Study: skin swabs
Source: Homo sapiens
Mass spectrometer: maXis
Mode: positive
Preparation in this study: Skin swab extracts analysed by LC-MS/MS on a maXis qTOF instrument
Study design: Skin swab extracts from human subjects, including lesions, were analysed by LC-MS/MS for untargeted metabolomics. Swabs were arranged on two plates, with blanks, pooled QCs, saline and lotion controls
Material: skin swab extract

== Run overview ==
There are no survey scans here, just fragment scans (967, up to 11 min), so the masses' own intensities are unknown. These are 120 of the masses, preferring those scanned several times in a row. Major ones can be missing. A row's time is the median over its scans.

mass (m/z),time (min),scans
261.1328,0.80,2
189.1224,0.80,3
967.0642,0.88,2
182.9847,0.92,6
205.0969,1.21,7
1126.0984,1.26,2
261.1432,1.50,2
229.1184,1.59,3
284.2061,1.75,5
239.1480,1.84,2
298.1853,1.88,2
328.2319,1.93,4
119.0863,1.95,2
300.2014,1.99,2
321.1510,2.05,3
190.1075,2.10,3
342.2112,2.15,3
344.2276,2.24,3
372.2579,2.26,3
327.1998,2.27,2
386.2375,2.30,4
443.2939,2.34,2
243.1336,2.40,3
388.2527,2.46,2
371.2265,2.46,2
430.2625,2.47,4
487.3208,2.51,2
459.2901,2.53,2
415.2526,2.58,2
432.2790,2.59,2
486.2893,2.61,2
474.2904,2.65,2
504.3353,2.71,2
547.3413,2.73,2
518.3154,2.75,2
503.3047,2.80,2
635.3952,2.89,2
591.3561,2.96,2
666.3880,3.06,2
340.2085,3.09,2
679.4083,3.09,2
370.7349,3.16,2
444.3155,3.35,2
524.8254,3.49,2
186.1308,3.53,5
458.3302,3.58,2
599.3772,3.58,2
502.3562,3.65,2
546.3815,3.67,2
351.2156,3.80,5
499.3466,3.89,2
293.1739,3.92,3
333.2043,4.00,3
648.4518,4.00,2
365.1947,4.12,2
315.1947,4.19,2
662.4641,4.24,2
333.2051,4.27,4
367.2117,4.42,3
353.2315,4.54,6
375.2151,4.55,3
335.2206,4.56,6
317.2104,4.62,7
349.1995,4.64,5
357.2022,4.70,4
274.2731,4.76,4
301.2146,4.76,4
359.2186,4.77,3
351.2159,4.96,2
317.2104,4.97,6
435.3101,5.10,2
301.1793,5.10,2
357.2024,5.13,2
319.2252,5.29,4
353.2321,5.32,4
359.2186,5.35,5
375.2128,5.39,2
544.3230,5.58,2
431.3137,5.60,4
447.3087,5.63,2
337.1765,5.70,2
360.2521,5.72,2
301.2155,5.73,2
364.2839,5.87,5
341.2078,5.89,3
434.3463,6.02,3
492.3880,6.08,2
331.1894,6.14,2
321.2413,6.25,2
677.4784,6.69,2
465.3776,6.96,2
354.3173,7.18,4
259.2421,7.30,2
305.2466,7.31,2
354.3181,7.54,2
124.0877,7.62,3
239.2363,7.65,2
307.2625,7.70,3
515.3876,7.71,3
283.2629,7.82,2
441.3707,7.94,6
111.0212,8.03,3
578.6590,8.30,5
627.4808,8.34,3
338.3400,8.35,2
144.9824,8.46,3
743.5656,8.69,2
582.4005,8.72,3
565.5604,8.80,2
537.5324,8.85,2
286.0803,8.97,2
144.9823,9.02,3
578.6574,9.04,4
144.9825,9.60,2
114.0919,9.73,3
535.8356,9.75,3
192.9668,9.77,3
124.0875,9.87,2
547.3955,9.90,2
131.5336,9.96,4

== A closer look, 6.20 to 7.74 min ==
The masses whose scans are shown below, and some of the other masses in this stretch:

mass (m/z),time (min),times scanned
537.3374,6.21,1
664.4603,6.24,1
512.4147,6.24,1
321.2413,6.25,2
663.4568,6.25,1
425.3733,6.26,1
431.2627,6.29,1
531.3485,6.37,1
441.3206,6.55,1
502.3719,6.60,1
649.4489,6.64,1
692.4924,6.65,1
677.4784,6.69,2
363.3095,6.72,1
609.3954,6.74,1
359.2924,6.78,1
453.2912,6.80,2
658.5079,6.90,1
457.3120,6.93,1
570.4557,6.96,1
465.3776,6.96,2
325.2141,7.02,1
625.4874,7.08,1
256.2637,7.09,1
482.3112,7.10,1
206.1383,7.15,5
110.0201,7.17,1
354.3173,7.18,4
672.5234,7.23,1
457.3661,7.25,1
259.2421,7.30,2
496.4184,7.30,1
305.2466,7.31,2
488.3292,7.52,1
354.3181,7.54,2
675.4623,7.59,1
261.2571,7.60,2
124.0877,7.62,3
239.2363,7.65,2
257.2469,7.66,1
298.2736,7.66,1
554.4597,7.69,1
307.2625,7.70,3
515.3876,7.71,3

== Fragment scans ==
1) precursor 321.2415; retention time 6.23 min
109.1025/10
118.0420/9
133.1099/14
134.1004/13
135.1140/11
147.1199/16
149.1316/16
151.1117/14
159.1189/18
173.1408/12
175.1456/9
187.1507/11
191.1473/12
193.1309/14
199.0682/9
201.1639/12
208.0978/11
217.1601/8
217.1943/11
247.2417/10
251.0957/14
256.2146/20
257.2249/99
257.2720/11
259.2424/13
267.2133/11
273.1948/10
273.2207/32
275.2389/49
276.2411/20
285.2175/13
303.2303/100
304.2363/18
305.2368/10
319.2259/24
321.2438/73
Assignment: Composition C20H33O3+; not identified further. Confidence 0.99.
Peak assignments: 109.1025 C8H13+ | 149.1316 C11H17+ (loss of C9H16O3) | 151.1117 C10H15O+ (loss of C10H18O2) | 201.1639 C15H21+ (loss of C5H12O3) | 217.1601 C15H21O+ (loss of C5H12O2) | 217.1943 C16H25+ (loss of C4H8O3) | 247.2417 C18H31+ (loss of C2H2O3) | 257.2249 C19H29+ (loss of CH2O2 + H2O) | 259.2424 C19H31+ (loss of CH2O3) | 267.2133 C20H27+ (loss of 3 H2O) | 273.2207 C19H29O+ (loss of CH4O2) | 275.2389 C19H31O+ (loss of CH2O2) | 285.2175 C20H29O+ (loss of 2 H2O) | 303.2303 C20H31O2+ (loss of H2O) | 321.2438 C20H33O3+ (precursor)

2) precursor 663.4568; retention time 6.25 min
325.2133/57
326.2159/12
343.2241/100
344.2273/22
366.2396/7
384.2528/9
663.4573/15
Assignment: Candidate ion formulas, none certain: C35H68O9P+, score 0.12.

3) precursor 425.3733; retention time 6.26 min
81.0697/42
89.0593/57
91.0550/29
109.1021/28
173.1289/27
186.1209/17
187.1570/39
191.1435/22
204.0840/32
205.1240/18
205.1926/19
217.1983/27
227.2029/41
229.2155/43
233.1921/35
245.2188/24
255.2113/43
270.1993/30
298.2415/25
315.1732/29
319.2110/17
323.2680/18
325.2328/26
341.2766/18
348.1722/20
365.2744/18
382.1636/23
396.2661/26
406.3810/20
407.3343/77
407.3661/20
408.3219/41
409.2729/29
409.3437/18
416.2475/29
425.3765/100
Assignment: Losses from the precursor: H2O to 407.3661. Candidate ion formulas, none certain: C25H49N2O3+, score 0.71. Top candidate: [M+H]+ of C25H48N2O3. Under C25H49N2O3+: peaks explained: 409.3437 C24H45N2O3+, 407.3661 C25H47N2O2+, 341.2766 C19H37N2O3+, 323.2680 C19H35N2O2+, 233.1921 C16H25O+, 229.2155 C14H29O2+, 227.2029 C14H27O2+, 205.1240 C13H17O2+, 191.1435 C13H19O+, 173.1289 C8H17N2O2+, 109.1021 C8H13+, 91.0550 C7H7+, 81.0697 C6H9+.

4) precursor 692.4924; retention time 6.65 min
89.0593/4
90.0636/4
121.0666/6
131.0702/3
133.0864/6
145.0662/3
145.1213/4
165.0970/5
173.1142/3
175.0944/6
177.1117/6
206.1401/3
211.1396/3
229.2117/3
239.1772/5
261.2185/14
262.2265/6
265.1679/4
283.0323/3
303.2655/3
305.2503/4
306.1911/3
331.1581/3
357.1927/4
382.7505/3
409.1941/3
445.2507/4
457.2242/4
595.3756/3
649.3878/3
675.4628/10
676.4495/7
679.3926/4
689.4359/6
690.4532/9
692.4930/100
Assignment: Losses from the precursor: NH3 to 675.4628. Small ions: 89.0593 C4H9O2+. Possible markers: 89.0593 (polyethylene glycol unit).

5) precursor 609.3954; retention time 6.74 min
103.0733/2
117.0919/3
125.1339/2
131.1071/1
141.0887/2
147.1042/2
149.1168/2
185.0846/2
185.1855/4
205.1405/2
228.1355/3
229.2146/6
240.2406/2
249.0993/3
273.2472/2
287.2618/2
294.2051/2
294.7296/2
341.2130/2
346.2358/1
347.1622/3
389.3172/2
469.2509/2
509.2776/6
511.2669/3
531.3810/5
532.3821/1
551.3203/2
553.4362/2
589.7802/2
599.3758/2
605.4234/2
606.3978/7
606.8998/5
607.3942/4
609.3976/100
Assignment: Small ions: 149.1168 C7H17O3+, 125.1339 C9H17+.

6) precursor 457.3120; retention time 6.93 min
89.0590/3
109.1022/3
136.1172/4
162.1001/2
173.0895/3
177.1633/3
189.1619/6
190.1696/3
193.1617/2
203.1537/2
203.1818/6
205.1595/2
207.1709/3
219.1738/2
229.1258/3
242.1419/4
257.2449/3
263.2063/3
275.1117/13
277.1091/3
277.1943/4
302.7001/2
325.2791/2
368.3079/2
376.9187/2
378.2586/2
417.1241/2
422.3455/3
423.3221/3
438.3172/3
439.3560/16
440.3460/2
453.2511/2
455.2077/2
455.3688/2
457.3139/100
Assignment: Losses from the precursor: H2S to 423.3221. Small ions: 109.1022 C8H13+, 89.0590 C4H9O2+. Possible markers: 89.0590 (polyethylene glycol unit).

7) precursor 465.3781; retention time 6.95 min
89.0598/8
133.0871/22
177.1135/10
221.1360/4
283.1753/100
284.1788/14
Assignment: Likely formula C25H52O7 ([M+H]+, ion C25H53O7+). Confidence 0.95. Likely class: Organooxygen compounds.
Peak assignments: 283.1753 C12H27O7+ (loss of C13H26)
Ranked candidates for C25H52O7 [M+H]+: CCCCCCCCCCCCCOCCOCCOCCOCCOCCOCCO: 8% | CCCCCCCCC(CCCC)OCCOCCOCCOCCOCCOCCO: 4% | CCCCCCCC(CCCCC)OCCOCCOCCOCCOCCOCCO: 4% | CCCCCCCCCCCC(C)OCCOCCOCCOCCOCCOCCO (in silico): 3% | something else: 81%

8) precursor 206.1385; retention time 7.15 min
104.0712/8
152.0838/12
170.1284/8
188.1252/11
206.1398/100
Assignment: Tentative composition C9H20NO4+. Confidence 0.64.
Peak assignments: 104.0712 C4H10NO2+ (loss of C5H10O2) | 206.1398 C9H20NO4+ (precursor)
Ranked candidates for C9H19NO4 [M+H]+: Dexpanthenol, CC(C)(CO)C(O)C(=O)NCCCO: 37% | something else: 63%

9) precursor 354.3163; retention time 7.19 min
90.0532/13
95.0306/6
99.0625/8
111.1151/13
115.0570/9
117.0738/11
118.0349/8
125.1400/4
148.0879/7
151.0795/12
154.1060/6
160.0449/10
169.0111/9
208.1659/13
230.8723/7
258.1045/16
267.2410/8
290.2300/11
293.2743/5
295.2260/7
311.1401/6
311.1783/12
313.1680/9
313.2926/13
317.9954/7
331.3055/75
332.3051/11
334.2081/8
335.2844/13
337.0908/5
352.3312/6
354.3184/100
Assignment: Small ions: 111.1151 C8H15+, 90.0532 C3H8NO2+.

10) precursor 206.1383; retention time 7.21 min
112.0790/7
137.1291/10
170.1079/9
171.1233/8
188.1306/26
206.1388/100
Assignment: Tentative composition C9H20NO4+.

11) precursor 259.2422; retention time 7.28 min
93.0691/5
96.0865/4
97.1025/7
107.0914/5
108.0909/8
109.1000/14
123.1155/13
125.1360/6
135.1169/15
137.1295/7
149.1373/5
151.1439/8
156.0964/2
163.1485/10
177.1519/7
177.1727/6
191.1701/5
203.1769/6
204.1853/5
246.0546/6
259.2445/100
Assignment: Tentative composition C19H31+. Confidence 0.81.
Peak assignments: 93.0691 C7H9+ (loss of C12H22) | 97.1025 C7H13+ (loss of C12H18) | 109.1000 C8H13+ (loss of C11H18) | 123.1155 C9H15+ (loss of C10H16) | 135.1169 C10H15+ (loss of C9H16) | 163.1485 C12H19+ (loss of C7H12) | 203.1769 C15H23+ (loss of C4H8) | 259.2445 C19H31+ (precursor)

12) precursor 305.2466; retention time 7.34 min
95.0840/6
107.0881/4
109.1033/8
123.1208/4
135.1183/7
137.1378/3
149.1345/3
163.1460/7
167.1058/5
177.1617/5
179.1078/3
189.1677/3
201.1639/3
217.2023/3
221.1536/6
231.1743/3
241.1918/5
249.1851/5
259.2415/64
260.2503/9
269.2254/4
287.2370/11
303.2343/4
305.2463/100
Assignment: Likely formula C20H32O2 ([M+H]+, ion C20H33O2+). Confidence 0.99.
Peak assignments: 95.0840 C7H11+ | 135.1183 C10H15+ (loss of C10H18O2) | 163.1460 C12H19+ (loss of C8H14O2) | 167.1058 C10H15O2+ (loss of C10H18) | 177.1617 C13H21+ (loss of C7H12O2) | 179.1078 C11H15O2+ (loss of C9H18) | 201.1639 C15H21+ (loss of C5H12O2) | 221.1536 C14H21O2+ (loss of C6H12) | 231.1743 C16H23O+ (loss of C4H10O) | 249.1851 C16H25O2+ (loss of C4H8) | 259.2415 C19H31+ (loss of CH2O2) | 269.2254 C20H29+ (loss of 2 H2O) | 287.2370 C20H31O+ (loss of H2O) | 305.2463 C20H33O2+ (precursor)
Ranked candidates for C20H32O2 [M+H]+: 8(14)-Abietenic acid, CC(C)C1C=C2CCC3C(C)(C(=O)O)CCCC3(C)C2CC1: 24% | Dihydroisopimaric acid, CCC1(C)CCC2C(=CCC3C(C)(C(=O)O)CCCC23C)C1: 6% | Copalic acid, C=C1CCC2C(C)(C)CCCC2(C)C1CCC(C)=CC(=O)O: 3% | CC12CCC3C(CCC4C(C)(C(=O)O)CCCC34C)(CC1)C2: 3% | something else: 64%

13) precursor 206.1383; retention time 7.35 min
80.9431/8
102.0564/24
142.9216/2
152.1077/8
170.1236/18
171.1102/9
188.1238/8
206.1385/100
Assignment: Composition C9H20NO4+; not identified further. A better scan would help confirm this.

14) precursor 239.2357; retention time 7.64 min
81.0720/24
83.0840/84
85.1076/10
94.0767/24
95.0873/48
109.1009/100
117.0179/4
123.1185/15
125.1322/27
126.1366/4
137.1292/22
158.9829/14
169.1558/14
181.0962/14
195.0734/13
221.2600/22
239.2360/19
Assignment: Tentative composition C16H31O+. Confidence 0.55.
Peak assignments: 83.0840 C6H11+ (loss of C10H20O) | 95.0873 C7H11+ (loss of C9H20O) | 109.1009 C8H13+ (loss of C8H18O) | 123.1185 C9H15+ (loss of C7H16O) | 125.1322 C9H17+ (loss of C7H14O) | 239.2360 C16H31O+ (precursor)
Ranked candidates for C16H30O [M+H]+: Cyclohexadecanone, O=C1CCCCCCCCCCCCCCC1: 14% | something else: 86%

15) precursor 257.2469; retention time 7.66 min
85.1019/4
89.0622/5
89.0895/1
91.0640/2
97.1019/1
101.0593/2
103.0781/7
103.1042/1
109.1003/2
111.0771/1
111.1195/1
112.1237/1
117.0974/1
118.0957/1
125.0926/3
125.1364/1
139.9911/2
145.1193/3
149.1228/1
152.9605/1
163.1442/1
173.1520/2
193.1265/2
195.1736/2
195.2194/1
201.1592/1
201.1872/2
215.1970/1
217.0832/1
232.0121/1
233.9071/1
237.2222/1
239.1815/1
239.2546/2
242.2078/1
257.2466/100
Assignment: Composition C16H33O2+; not identified further.

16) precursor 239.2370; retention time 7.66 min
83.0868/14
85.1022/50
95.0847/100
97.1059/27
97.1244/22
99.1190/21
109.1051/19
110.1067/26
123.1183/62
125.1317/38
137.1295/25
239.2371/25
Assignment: Composition C16H31O+; not identified further. Confidence 1.00. Likely class: Fatty Acyls.
Peak assignments: 83.0868 C6H11+ (loss of C10H20O) | 85.1022 C6H13+ (loss of C10H18O) | 95.0847 C7H11+ (loss of C9H20O) | 123.1183 C9H15+ (loss of C7H16O) | 125.1317 C9H17+ (loss of C7H14O) | 239.2371 C16H31O+ (precursor)

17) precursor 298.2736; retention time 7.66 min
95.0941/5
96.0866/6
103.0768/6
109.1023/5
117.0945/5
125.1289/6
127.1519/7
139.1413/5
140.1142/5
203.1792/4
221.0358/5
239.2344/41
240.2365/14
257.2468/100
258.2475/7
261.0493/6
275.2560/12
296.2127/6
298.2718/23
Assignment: Tentative composition C18H36NO2+. A better scan would help confirm this. Confidence 0.88.
Peak assignments: 103.0768 C5H11O2+ (loss of C13H25N) | 109.1023 C8H13+ (loss of C10H23NO2) | 203.1792 C15H23+ | 239.2344 C16H31O+ (loss of C2H5NO) | 257.2468 C16H33O2+ (loss of C2H3N) | 298.2718 C18H36NO2+ (precursor)

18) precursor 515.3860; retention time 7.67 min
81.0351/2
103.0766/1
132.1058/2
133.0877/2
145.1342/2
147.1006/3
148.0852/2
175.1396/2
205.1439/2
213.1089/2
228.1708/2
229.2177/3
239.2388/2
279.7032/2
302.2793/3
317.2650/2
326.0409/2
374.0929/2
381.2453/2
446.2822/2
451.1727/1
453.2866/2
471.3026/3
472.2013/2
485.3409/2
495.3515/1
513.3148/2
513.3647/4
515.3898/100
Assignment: Tentative composition C27H56NaO7+. Another ion of the same compound would help confirm this.

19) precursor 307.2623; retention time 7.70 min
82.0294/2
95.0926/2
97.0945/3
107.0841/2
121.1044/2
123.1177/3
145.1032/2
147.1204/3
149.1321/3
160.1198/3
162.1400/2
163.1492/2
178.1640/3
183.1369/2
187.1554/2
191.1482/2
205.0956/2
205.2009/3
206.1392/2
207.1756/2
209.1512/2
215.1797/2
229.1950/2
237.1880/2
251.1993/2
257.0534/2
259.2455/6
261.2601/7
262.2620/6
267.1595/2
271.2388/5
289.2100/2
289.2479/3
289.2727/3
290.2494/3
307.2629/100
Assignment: Tentative composition C20H35O2+.

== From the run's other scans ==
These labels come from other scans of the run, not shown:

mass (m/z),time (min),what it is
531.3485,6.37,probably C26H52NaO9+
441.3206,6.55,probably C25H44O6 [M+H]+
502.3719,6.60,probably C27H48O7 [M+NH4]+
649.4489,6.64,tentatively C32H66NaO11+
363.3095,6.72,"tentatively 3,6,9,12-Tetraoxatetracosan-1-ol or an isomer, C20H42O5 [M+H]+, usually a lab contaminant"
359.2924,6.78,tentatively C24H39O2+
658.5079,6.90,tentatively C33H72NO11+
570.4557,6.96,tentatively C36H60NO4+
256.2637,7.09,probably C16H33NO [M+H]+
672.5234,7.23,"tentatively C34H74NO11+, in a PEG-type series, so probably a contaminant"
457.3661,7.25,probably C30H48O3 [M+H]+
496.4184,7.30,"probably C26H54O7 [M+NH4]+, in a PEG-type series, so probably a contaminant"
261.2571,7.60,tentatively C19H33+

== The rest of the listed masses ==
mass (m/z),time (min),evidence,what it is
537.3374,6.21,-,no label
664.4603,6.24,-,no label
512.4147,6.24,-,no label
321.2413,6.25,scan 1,C20H33O3+
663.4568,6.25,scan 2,no label
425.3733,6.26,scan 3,no label
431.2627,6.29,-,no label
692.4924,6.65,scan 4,no label
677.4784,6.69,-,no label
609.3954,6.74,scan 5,no label
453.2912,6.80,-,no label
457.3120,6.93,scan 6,no label
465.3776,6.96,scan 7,probably C25H52O7 [M+H]+
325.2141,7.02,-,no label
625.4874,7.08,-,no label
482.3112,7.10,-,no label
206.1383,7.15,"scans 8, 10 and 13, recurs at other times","tentatively C9H20NO4+ (perhaps background, or a peak's tail)"
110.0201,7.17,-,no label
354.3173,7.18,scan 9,no label
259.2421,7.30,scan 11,tentatively C19H31+
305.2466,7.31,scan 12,probably C20H32O2 [M+H]+
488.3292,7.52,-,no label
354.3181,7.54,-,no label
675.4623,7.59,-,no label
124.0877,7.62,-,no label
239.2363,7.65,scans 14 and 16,tentatively C16H31O+
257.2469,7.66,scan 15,probably C16H33O2+
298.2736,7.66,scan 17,tentatively C18H36NO2+
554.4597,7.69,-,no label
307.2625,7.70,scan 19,tentatively C20H35O2+
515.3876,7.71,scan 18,tentatively C27H56NaO7+